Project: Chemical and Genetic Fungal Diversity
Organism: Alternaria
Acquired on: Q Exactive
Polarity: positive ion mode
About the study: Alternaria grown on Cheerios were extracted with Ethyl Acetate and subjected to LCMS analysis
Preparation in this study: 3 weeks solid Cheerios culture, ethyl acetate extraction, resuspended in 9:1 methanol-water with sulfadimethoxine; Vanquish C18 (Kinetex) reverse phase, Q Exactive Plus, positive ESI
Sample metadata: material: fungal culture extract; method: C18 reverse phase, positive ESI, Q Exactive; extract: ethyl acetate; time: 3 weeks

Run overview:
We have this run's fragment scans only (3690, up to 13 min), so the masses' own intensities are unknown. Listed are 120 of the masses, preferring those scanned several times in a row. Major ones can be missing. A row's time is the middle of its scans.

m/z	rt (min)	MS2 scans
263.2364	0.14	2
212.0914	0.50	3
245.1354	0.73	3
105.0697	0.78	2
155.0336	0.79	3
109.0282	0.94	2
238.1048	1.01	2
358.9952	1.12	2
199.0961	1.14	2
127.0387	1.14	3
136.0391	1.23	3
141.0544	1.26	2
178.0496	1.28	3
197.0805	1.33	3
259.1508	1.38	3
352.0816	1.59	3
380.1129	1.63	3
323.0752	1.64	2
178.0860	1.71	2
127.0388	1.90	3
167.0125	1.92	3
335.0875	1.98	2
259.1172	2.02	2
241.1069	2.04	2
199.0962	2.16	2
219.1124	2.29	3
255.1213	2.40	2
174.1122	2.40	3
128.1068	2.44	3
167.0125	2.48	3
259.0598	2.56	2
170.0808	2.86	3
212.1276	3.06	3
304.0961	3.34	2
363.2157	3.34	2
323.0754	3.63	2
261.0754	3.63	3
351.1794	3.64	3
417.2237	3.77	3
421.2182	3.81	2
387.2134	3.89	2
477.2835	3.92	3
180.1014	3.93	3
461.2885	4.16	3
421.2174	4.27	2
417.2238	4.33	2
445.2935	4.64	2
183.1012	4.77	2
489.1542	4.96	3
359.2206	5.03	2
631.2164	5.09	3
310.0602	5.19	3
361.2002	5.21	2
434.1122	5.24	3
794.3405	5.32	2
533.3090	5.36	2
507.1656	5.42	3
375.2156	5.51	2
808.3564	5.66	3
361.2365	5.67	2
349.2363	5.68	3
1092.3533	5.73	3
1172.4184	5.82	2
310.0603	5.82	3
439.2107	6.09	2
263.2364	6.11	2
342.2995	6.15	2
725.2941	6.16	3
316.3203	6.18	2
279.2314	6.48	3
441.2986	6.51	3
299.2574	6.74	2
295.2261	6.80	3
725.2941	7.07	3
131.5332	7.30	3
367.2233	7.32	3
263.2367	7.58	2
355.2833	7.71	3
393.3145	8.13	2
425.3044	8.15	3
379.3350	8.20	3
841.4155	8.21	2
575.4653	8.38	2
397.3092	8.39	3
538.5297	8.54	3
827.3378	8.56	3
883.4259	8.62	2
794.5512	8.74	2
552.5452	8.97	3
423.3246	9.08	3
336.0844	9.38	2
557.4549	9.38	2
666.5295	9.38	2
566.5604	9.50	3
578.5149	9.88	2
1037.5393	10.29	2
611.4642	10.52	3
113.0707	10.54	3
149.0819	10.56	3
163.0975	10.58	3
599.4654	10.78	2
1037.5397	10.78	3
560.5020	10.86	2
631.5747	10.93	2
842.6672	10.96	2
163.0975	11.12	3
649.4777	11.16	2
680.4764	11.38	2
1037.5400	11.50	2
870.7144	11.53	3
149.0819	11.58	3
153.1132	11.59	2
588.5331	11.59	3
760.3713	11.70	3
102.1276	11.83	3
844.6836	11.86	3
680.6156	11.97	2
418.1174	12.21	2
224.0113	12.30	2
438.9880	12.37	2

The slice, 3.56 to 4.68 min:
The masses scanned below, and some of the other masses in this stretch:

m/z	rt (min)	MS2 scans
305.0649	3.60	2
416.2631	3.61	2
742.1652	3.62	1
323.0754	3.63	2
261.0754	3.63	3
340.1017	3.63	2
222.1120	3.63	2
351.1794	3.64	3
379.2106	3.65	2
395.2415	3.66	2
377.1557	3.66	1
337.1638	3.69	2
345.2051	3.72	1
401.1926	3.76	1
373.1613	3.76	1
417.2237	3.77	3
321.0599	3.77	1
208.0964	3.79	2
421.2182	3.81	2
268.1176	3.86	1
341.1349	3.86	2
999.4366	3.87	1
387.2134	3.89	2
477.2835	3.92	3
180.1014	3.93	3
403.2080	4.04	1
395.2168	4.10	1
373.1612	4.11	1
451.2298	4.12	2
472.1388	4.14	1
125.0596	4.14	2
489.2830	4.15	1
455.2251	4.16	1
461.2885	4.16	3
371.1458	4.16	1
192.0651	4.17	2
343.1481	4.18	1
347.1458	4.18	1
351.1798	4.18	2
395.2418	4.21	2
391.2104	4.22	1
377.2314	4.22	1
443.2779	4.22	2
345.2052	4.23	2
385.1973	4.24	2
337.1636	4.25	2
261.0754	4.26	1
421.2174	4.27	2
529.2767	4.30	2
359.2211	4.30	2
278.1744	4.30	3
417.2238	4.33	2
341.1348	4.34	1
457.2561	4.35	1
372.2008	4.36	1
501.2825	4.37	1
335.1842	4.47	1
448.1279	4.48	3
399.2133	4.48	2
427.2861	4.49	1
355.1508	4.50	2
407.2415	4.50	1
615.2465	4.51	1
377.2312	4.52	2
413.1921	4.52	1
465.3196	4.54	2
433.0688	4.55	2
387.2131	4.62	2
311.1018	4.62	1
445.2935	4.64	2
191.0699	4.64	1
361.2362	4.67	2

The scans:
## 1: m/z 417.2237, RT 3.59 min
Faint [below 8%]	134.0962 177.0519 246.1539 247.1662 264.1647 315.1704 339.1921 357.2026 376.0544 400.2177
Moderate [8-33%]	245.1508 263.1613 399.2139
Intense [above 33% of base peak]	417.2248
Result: C22H34NaO6+; most likely C22H34O6 as [M+Na]+. No structure assigned. (p = 0.92).
Peaks: 417.2248 C22H34NaO6+ precursor; 399.2139 C22H32NaO5+ loss of H2O; 357.2026 C20H30NaO4+ loss of C2H4O2; 339.1921 C20H28NaO3+ loss of C2H6O3; 263.1613 C14H24NaO3+; 247.1662 C14H24NaO2+; 245.1508 C14H22NaO2+; 177.0519 C8H10NaO3+

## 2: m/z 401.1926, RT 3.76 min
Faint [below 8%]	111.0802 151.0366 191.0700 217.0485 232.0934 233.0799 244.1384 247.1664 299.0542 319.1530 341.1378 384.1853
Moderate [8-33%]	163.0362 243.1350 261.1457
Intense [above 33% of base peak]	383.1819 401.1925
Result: C21H30NaO6+; most likely C21H30O6 as [M+Na]+. No structure assigned. (p = 0.94).
Ranked candidates for C21H30O6 [M+Na]+: CC1CC(=O)C2=C(O1)OC1(C)CCC3(O)C(C)(C)C(O)CC(=O)C3(C)C1C2 (0.07); C=CC1(C)C2CC3=C(OC(C)CC3=O)OC2(C)CCC1(O)C(C)(C)C(=O)O (0.04); CC1CC(=O)C2=C(O1)OC1(C)C(O)CC3C(C)(C)C(O)CC(=O)C3(C)C1C2 (0.03); not listed (0.86)
Peaks: 401.1925 C21H30NaO6+ precursor; 383.1819 C21H28NaO5+ loss of H2O; 261.1457 C14H22NaO3+; 243.1350 C14H20NaO2+; 191.0700 C11H11O3+; 163.0362 C7H8NaO3+; 151.0366 C6H8NaO3+

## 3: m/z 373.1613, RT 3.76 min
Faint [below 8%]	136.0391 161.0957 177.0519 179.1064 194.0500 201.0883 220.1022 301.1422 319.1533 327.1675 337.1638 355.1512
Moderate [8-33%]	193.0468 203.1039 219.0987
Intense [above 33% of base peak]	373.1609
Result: C19H26NaO6+; most likely C19H26O6 as [M+Na]+. No structure assigned. (p = 0.96).
Peaks: 373.1609 C19H26NaO6+ precursor; 355.1512 C19H24NaO5+ loss of H2O; 319.1533 C18H23O5+ loss of CH3NaO; 301.1422 C18H21O4+; 219.0987 C11H16NaO3+; 203.1039 C11H16NaO2+; 201.0883 C11H14NaO2+; 193.0468 C8H10NaO4+; 177.0519 C8H10NaO3+; 161.0957 C11H13O+

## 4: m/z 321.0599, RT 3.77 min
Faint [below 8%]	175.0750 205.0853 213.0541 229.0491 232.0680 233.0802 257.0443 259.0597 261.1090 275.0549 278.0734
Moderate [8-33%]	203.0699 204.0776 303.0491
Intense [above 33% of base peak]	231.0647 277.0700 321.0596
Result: Composition C15H13O8+; not identified further. (p = 1.00).
Peaks: 321.0596 C15H13O8+ precursor; 303.0491 C15H11O7+ loss of H2O; 277.0700 C14H13O6+ loss of CO2; 275.0549 C14H11O6+ loss of CH2O2; 257.0443 C14H9O5+ loss of CH2O2 + H2O; 233.0802 C13H13O4+ loss of C2O4; 231.0647 C13H11O4+ loss of C2H2O4; 229.0491 C13H9O4+ loss of C2H4O4; 205.0853 C12H13O3+; 203.0699 C12H11O3+; 175.0750 C11H11O2+

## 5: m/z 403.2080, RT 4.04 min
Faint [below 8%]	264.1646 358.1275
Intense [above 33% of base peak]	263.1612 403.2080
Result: C21H32NaO6+; most likely C21H32O6 as [M+Na]+. No structure assigned. (p = 0.85).
Ranked candidates for C21H32O6 [M+Na]+: Tricycloalterfurene C, CC(=CC1CC2(C)OC3=C(CC2O1)C(=O)CCC3O)CCC(O)C(C)(C)O (0.14); Tricycloalterfurene D, CC(=CC1CC2(C)OC3=C(CC2O1)C(=O)C(O)CC3)CCC(O)C(C)(C)O (0.13); CC1CC(=O)C2=C(O1)OC1(C)CCC3(O)C(C)(C)C(O)CC(O)C3(C)C1C2 (0.06); not listed (0.67)
Peaks: 403.2080 C21H32NaO6+ precursor; 263.1612 C14H24NaO3+

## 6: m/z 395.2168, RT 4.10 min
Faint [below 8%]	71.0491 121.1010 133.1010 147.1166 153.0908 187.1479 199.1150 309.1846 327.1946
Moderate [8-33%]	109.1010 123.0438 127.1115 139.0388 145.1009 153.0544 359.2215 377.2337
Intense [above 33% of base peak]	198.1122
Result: Ion formula probably C20H31N2O6+. Another ion of the same compound would help confirm this. (p = 0.65).
Peaks: 198.1122 C10H16NO3+; 187.1479 C14H19+; 153.0908 C9H13O2+; 153.0544 C8H9O3+; 147.1166 C11H15+; 145.1009 C11H13+; 139.0388 C7H7O3+; 133.1010 C10H13+; 127.1115 C8H15O+; 123.0438 C7H7O2+; 109.1010 C8H13+; 71.0491 C4H7O+

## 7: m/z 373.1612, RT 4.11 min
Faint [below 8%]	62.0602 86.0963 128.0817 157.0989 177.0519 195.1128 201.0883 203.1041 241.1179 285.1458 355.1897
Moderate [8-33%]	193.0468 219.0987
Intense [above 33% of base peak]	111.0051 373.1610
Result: C19H26NaO6+; most likely C19H26O6 as [M+Na]+. No structure assigned. (p = 0.90).
Peaks: 373.1610 C19H26NaO6+ precursor; 285.1458 C16H22NaO3+ loss of C3H4O3; 219.0987 C11H16NaO3+; 203.1041 C11H16NaO2+; 193.0468 C8H10NaO4+; 177.0519 C8H10NaO3+; 111.0051 C3H4NaO3+

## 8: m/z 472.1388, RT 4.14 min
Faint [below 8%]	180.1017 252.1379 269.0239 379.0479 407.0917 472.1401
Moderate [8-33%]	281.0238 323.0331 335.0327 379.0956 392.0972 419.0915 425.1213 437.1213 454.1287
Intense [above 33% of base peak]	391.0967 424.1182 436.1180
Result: Neutral losses: H2O to 454.1287, 2 H2O to 436.1180.

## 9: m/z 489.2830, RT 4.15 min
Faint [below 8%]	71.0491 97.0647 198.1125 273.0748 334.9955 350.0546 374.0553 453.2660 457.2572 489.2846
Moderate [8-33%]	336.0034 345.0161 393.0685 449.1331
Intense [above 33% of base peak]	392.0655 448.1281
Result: Composition C28H41O7+; not identified further. A better scan would help confirm this. Much of the strong signal is not assigned to this ion.

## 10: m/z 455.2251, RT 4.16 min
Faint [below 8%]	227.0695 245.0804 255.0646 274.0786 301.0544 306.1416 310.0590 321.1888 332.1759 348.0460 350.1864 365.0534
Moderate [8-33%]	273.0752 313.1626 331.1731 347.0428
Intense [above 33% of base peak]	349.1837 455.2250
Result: C22H32N4NaO5+; most likely C22H32N4O5 as [M+Na]+. No structure assigned. A better scan would help confirm this. (p = 0.78).
Ranked candidates for C22H32N4O5 [M+Na]+: CC(C)CC1NC(=O)C(C)N(C)C(=O)CNC(=O)C(C(O)c2ccccc2)N(C)C1=O (0.37); not listed (0.63)
Peaks: 455.2250 C22H32N4NaO5+ precursor; 349.1837 C15H26N4NaO4+; 331.1731 C15H24N4NaO3+; 321.1888 C14H26N4NaO3+; 313.1626 C15H22N4NaO2+; 306.1416 C13H21N3NaO4+; 301.0544 C11H10N4NaO5+; 273.0752 C15H13O5+; 255.0646 C15H11O4+; 245.0804 C14H13O4+; 227.0695 C14H11O3+

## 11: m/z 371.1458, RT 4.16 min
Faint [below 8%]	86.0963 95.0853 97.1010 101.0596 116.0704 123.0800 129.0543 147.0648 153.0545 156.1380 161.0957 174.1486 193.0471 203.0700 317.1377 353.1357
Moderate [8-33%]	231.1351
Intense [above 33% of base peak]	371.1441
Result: Neutral losses: H2O to 353.1357. Fragments with one fitting formula: 174.1486 C9H20NO2+, 156.1380 C9H18NO+, 153.0545 C8H9O3+, 147.0648 C6H11O4+, 129.0543 C6H9O3+, 123.0800 C8H11O+, 116.0704 C5H10NO2+, 101.0596 C5H9O2+, 97.1010 C7H13+, 95.0853 C7H11+, 86.0963 C5H12N+.

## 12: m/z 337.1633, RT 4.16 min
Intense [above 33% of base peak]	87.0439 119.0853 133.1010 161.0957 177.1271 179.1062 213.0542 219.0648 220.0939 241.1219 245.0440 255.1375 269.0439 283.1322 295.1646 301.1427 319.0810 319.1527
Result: C18H25O6+; most likely C18H24O6 as [M+H]+. No structure assigned. (p = 0.76).
Peaks: 319.1527 C18H23O5+ loss of H2O; 301.1427 C18H21O4+ loss of 2 H2O; 283.1322 C18H19O3+ loss of 3 H2O; 255.1375 C17H19O2+; 241.1219 C16H17O2+; 219.0648 C12H11O4+; 179.1062 C11H15O2+; 177.1271 C12H17O+; 161.0957 C11H13O+; 133.1010 C10H13+; 119.0853 C9H11+; 87.0439 C4H7O2+

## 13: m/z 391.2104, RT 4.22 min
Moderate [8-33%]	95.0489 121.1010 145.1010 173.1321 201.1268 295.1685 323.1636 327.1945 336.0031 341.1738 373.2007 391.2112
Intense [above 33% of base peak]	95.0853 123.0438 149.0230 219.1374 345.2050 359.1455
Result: C22H31O6+; most likely C22H30O6 as [M+H]+. No structure assigned. (p = 0.77).
Peaks: 391.2112 C22H31O6+ precursor; 373.2007 C22H29O5+ loss of H2O; 345.2050 C21H29O4+ loss of CH2O2; 341.1738 C21H25O4+; 327.1945 C21H27O3+ loss of CH2O2 + H2O; 323.1636 C21H23O3+; 295.1685 C20H23O2+; 219.1374 C14H19O2+; 201.1268 C14H17O+; 173.1321 C13H17+; 149.0230 C8H5O3+; 145.1010 C11H13+; 123.0438 C7H7O2+; 95.0853 C7H11+; 95.0489 C6H7O+

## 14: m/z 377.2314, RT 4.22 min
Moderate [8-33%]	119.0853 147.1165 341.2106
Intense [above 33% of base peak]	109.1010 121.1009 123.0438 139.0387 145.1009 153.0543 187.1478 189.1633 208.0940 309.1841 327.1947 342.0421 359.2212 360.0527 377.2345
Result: C22H33O5+; most likely C22H32O5 as [M+H]+. No structure assigned. (p = 0.88).
Ranked candidates for C22H32O5 [M+H]+: Mangnardone F, C=C(C)C(O)CC=C(C)C1CCC2(C)OC3=C(CC12)C(=O)C(OC)CC3O (0.41); Mangnardone H, COC1CC(O)C2=C(CC3C(C(C)=CCC=C(C)CO)CCC3(C)O2)C1=O (0.04); not listed (0.55)
Peaks: 377.2345 C22H33O5+ precursor; 359.2212 C22H31O4+ loss of H2O; 341.2106 C22H29O3+ loss of 2 H2O; 327.1947 C21H27O3+; 309.1841 C21H25O2+; 189.1633 C14H21+; 187.1478 C14H19+; 153.0543 C8H9O3+; 147.1165 C11H15+; 145.1009 C11H13+; 139.0387 C7H7O3+; 123.0438 C7H7O2+; 119.0853 C9H11+; 109.1010 C8H13+

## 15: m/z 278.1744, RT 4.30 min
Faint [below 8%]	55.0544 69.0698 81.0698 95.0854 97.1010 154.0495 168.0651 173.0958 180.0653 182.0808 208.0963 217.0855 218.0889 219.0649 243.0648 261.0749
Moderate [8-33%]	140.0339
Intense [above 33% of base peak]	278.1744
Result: C16H24NO3+; most likely C16H23NO3 as [M+H]+. No structure assigned. (p = 0.86).
Ranked candidates for C16H23NO3 [M+H]+: Cordypyridone B, C=CC1(C)CC(C)CC(C)C1c1c(O)ccn(O)c1=O (0.33); CC1CC(C)C2c3c(ccn(O)c3=O)OC(C)C2(C)C1 (0.16); C=CCC1CC(C)CC(C)C1c1c(O)ccn(O)c1=O (0.12); Hypocrellutin A, CC1CC(C)C2c3c(ccn(O)c3=O)OC(C)(C1)C2C (0.10); not listed (0.29)
Peaks: 278.1744 C16H24NO3+ precursor; 208.0963 C11H14NO3+ loss of C5H10; 182.0808 C9H12NO3+ loss of C7H12; 180.0653 C9H10NO3+ loss of C7H14; 173.0958 C12H13O+; 168.0651 C8H10NO3+; 154.0495 C7H8NO3+; 140.0339 C6H6NO3+; 97.1010 C7H13+; 95.0854 C7H11+; 81.0698 C6H9+; 69.0698 C5H9+; 55.0544 C4H7+

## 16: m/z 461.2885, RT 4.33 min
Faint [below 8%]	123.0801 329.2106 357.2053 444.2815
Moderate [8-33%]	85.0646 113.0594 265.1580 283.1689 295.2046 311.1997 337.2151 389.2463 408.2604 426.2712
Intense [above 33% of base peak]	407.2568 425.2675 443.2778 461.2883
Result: C27H41O6+; most likely C27H40O6 as [M+H]+. No structure assigned. (p = 0.79). Class: Steroids and steroid derivatives.
Peaks: 461.2883 C27H41O6+ precursor; 443.2778 C27H39O5+ loss of H2O; 425.2675 C27H37O4+ loss of 2 H2O; 407.2568 C27H35O3+ loss of 3 H2O; 389.2463 C27H33O2+; 357.2053 C22H29O4+; 329.2106 C21H29O3+; 311.1997 C21H27O2+; 295.2046 C21H27O+; 283.1689 C19H23O2+; 123.0801 C8H11O+; 113.0594 C6H9O2+; 85.0646 C5H9O+

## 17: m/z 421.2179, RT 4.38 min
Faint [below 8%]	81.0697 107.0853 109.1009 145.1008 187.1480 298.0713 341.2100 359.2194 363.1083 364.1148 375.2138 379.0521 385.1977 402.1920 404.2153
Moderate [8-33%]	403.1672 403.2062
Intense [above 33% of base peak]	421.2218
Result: Neutral losses: 2 H2O to 385.1977, CH2O2 to 375.2138. Fragments with one fitting formula: 145.1008 C11H13+, 109.1009 C8H13+, 107.0853 C8H11+, 81.0697 C6H9+.

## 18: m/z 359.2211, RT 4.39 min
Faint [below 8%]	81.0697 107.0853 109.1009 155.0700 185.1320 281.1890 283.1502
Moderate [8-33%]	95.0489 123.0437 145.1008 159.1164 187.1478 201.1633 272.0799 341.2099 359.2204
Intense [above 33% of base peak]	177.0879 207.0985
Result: C22H31O4+; most likely C22H30O4 as [M+H]+. No structure assigned. Much of the strong signal is not assigned to this ion.

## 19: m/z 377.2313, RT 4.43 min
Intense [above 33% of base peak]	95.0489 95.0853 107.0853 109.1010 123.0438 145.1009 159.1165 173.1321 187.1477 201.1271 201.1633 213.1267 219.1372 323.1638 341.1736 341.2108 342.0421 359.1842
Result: C22H33O5+; most likely C22H32O5 as [M+H]+. No structure assigned. (p = 0.75).
Peaks: 341.2108 C22H29O3+ loss of 2 H2O; 219.1372 C14H19O2+; 213.1267 C15H17O+; 201.1633 C15H21+; 201.1271 C14H17O+; 187.1477 C14H19+; 173.1321 C13H17+; 159.1165 C12H15+; 145.1009 C11H13+; 123.0438 C7H7O2+; 109.1010 C8H13+; 107.0853 C8H11+; 95.0853 C7H11+; 95.0489 C6H7O+

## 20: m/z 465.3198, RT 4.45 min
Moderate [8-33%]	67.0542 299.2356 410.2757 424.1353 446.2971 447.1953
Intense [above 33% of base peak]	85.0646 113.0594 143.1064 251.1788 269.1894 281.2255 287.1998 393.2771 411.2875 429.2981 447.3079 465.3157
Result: Neutral losses: 2 H2O to 429.2981, 3 H2O to 411.2875. Ranked ion formulas (unconfirmed): C27H45O6+, score 0.93. Assuming C27H45O6+: peaks explained: 429.2981 C27H41O4+, 411.2875 C27H39O3+, 393.2771 C27H37O2+, 299.2356 C21H31O+, 287.1998 C19H27O2+, 251.1788 C19H23+, 143.1064 C8H15O2+, 113.0594 C6H9O2+, 85.0646 C5H9O+, 67.0542 C5H7+.

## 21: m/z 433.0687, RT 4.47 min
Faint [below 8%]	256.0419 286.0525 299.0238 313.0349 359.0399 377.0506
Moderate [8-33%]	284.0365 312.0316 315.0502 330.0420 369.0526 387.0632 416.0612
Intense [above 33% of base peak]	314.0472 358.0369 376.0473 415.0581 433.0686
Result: Probably not a sample metabolite as such: iron adduct ion, FeC18H21N2O7+. (p = 0.57)

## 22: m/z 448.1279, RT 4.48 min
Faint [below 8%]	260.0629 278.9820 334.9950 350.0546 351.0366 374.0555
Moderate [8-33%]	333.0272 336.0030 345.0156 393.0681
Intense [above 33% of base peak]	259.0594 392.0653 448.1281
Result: Neutral losses: C4H8 to 392.0653. Ranked ion formulas (unconfirmed): C18H28NO8P2+, score 0.45.

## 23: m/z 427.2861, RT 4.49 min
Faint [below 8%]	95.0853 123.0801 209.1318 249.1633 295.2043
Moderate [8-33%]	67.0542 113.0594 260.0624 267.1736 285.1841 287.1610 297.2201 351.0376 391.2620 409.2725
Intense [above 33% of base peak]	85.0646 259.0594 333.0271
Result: Fragments with one fitting formula: 123.0801 C8H11O+, 113.0594 C6H9O2+, 95.0853 C7H11+, 85.0646 C5H9O+, 67.0542 C5H7+.

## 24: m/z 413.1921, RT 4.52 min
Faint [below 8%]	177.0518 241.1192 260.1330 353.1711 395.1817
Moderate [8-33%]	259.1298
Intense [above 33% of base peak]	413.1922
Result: C22H30NaO6+; most likely C22H30O6 as [M+Na]+. No structure assigned. (p = 0.83).
Peaks: 413.1922 C22H30NaO6+ precursor; 395.1817 C22H28NaO5+ loss of H2O; 259.1298 C14H20NaO3+; 241.1192 C14H18NaO2+; 177.0518 C8H10NaO3+

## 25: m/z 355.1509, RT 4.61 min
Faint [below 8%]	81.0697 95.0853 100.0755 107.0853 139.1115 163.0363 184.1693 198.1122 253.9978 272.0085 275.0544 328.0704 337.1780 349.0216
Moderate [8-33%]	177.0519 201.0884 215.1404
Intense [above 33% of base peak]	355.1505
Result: Ion formula probably C19H24NaO5+. (p = 0.74).
Peaks: 355.1505 C19H24NaO5+ precursor; 215.1404 C13H20NaO+; 201.0884 C11H14NaO2+; 177.0519 C8H10NaO3+; 163.0363 C7H8NaO3+; 139.1115 C9H15O+; 107.0853 C8H11+; 95.0853 C7H11+; 81.0697 C6H9+

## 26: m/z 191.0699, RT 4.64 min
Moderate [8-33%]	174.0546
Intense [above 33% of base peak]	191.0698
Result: Composition C11H11O3+; not identified further. A better scan would help confirm this.

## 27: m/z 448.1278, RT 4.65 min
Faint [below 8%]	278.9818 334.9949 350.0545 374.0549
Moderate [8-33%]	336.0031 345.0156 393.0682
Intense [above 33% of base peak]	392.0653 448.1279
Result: Likely metal adduct ion. (p = 0.50)

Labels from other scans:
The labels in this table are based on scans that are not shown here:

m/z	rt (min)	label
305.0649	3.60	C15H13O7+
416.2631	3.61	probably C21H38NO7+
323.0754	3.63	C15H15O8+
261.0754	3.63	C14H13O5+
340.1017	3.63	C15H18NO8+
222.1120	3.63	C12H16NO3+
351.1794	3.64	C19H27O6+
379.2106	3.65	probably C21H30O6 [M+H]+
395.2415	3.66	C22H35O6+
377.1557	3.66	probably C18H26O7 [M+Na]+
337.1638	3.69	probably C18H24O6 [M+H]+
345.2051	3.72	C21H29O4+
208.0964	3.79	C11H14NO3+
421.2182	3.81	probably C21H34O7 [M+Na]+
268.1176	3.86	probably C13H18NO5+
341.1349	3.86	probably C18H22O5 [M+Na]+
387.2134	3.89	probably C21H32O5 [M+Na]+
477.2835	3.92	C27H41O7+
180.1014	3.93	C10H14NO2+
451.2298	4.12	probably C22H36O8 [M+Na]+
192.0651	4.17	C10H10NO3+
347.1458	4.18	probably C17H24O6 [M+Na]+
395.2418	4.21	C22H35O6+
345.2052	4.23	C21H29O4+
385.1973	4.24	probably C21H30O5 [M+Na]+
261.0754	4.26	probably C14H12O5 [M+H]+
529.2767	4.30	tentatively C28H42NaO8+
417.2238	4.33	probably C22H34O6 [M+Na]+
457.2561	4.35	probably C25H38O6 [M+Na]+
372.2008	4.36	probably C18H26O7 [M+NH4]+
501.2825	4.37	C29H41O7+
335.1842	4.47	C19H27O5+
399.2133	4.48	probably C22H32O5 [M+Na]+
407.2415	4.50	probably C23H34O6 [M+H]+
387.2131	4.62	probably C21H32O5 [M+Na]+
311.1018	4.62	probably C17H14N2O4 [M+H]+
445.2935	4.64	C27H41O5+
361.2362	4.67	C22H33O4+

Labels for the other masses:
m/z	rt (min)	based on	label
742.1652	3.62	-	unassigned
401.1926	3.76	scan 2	probably C21H30O6 [M+Na]+
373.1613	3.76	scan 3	probably C19H26O6 [M+Na]+
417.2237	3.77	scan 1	probably C22H34O6 [M+Na]+
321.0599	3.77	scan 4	C15H13O8+
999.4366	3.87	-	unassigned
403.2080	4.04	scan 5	probably C21H32O6 [M+Na]+
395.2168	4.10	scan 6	tentatively C20H31N2O6+
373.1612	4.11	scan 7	probably C19H26O6 [M+Na]+
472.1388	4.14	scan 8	unassigned
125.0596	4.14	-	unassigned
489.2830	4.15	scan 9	probably C28H41O7+ (the spectrum may be mixed)
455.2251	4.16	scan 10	probably C22H32N4O5 [M+Na]+
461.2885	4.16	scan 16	probably C27H40O6 [M+H]+
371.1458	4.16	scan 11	unassigned
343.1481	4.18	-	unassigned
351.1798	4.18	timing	probably [M+H]+ of the molecule that gives 373.1612 (C19H26O6)
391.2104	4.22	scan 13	probably C22H30O6 [M+H]+
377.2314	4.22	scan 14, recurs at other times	probably C22H32O5 [M+H]+ (perhaps background, or a peak's tail)
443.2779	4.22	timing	probably [M+H-H2O]+ of the molecule that gives 461.2885 (C27H40O6)
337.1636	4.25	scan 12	probably C18H24O6 [M+H]+
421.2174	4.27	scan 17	unassigned
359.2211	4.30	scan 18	probably C22H30O4 [M+H]+ (the spectrum may be mixed)
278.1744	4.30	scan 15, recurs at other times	probably C16H23NO3 [M+H]+ (perhaps background, or a peak's tail)
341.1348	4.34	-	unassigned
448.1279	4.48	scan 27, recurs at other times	probably a metal adduct ion (perhaps background, or a peak's tail)
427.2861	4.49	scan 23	unassigned
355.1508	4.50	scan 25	tentatively C19H24NaO5+
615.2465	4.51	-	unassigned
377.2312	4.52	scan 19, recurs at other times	probably C22H32O5 [M+H]+ (perhaps background, or a peak's tail)
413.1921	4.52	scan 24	probably C22H30O6 [M+Na]+
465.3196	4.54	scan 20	unassigned
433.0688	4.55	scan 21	probably an iron adduct ion
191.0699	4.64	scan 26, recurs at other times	probably C11H11O3+ (perhaps background, or a peak's tail)

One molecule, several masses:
- At 4.11 min, 2 masses probably come from one molecule, C19H26O6: 373.1612 [M+Na]+ and 351.1798 [M+H]+.
- At 4.16 min, 2 masses probably come from one molecule, C27H40O6: 461.2885 [M+H]+ and 443.2779 [M+H-H2O]+.